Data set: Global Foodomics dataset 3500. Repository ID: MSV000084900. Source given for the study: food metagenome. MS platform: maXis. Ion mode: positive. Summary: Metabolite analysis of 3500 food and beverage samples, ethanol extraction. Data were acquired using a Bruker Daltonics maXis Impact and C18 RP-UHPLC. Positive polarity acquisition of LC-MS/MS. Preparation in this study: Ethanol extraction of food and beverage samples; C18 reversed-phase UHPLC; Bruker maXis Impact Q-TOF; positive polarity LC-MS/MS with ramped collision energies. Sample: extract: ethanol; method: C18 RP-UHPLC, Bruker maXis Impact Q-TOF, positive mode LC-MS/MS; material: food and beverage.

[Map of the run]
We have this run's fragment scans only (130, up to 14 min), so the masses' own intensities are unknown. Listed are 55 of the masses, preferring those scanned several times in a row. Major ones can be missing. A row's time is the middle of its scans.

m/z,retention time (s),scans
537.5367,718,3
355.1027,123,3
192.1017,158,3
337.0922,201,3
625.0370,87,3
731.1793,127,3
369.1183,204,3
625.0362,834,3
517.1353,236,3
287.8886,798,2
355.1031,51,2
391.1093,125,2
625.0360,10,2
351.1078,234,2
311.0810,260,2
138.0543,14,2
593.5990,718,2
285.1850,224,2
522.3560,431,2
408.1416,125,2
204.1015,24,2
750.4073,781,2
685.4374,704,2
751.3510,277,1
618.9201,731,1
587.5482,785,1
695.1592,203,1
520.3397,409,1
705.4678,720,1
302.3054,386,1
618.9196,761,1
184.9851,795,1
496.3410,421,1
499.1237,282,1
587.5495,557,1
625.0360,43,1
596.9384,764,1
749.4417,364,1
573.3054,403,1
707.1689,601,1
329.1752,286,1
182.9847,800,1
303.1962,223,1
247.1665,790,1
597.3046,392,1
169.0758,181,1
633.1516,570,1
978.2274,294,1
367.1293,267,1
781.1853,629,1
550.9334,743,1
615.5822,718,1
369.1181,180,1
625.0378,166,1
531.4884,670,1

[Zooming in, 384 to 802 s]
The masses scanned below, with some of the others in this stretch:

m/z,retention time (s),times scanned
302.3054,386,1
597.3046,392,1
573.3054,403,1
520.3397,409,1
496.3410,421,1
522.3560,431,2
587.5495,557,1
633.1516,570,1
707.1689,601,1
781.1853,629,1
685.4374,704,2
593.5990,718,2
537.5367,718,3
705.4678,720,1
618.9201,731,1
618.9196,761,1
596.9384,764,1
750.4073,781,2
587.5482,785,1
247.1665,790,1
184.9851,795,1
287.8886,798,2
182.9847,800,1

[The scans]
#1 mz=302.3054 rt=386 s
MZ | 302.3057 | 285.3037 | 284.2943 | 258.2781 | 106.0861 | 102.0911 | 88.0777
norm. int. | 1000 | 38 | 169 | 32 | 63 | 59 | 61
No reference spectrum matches. No confident formula. Precursor loses H2O to 284.2943. Small ions: 106.0861 C4H12NO2+, 102.0911 C5H12NO+.

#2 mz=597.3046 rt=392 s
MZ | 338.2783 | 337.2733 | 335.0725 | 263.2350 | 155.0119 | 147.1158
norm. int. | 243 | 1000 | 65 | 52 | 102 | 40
Composition C27H50O12P+; not identified further.

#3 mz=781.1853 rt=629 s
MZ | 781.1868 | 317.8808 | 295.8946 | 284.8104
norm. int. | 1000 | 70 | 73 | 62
Likely siloxane background ion. A better scan would help confirm this. Confidence 0.92.

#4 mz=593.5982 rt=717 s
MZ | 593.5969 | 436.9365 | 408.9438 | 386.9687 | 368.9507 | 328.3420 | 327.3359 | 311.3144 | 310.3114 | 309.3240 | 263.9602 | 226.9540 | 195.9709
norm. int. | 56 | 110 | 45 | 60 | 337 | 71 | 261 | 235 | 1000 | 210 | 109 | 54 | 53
Composition C38H77N2O2+; not identified further.

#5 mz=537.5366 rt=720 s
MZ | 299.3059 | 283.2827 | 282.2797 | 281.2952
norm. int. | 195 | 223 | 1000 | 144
Best ion formula, uncertain: C34H69N2O2+. A better scan would help confirm this.

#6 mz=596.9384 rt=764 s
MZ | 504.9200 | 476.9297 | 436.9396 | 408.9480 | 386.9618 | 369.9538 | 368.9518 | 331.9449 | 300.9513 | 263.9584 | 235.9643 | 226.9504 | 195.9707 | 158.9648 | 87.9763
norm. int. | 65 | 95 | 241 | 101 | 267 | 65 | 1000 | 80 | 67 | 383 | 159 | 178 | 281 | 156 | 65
Likely inorganic or metal-containing ion. Confidence 0.80.

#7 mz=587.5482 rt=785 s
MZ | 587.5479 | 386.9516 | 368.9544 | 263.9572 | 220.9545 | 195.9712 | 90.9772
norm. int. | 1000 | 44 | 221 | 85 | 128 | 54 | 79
Likely inorganic or metal-containing ion. Confidence 0.80.

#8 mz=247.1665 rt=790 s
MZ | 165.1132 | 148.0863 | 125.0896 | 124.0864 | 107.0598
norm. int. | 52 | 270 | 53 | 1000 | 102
Best ion formula, uncertain: C12H19N6+. Confidence 0.74.
Annotated peaks: 165.1132: C8H13N4+ (loss of C4H6N2) | 148.0863: C8H10N3+ (loss of C4H9N3) | 124.0864: C6H10N3+ | 107.0598: C6H7N2+

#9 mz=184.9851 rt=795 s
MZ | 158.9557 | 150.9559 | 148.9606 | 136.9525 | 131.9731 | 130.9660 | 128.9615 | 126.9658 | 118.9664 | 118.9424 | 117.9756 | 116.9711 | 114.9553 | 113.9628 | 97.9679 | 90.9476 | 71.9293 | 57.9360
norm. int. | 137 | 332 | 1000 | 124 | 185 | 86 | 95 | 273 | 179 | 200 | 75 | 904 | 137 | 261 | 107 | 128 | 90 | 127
Likely inorganic or metal-containing ion. Confidence 0.80.

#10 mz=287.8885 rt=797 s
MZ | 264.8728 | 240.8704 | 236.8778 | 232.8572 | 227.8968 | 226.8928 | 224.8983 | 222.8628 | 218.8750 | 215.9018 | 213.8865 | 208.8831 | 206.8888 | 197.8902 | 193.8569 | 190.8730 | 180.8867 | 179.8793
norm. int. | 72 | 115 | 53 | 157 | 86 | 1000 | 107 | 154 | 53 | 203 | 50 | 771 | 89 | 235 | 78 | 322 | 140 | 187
Likely inorganic or metal-containing ion. Confidence 0.80.

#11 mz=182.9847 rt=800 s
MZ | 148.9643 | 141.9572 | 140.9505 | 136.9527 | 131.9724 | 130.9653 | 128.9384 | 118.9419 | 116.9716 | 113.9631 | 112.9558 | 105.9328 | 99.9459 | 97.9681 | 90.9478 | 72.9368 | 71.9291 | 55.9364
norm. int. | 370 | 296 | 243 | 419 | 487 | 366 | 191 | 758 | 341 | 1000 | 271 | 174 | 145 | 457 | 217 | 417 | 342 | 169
Likely inorganic or metal-containing ion. Confidence 0.80.

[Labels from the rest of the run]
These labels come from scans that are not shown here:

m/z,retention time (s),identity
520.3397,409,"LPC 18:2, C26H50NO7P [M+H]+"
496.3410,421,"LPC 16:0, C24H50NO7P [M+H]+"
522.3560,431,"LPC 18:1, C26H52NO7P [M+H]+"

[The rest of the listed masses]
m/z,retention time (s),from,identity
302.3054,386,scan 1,not assigned
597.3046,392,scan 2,probably C27H50O12P+
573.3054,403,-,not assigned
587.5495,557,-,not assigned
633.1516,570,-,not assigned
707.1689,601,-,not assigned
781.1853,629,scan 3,probably a siloxane background ion
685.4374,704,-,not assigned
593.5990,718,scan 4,probably C38H77N2O2+
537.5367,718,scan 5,tentatively C34H69N2O2+
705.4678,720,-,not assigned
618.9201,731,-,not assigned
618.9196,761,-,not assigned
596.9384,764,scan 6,probably an inorganic or metal-containing ion
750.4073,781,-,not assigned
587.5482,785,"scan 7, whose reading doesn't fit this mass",not assigned
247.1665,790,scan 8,tentatively C12H19N6+
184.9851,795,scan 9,probably an inorganic or metal-containing ion
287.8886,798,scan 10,probably an inorganic or metal-containing ion
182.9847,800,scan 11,probably an inorganic or metal-containing ion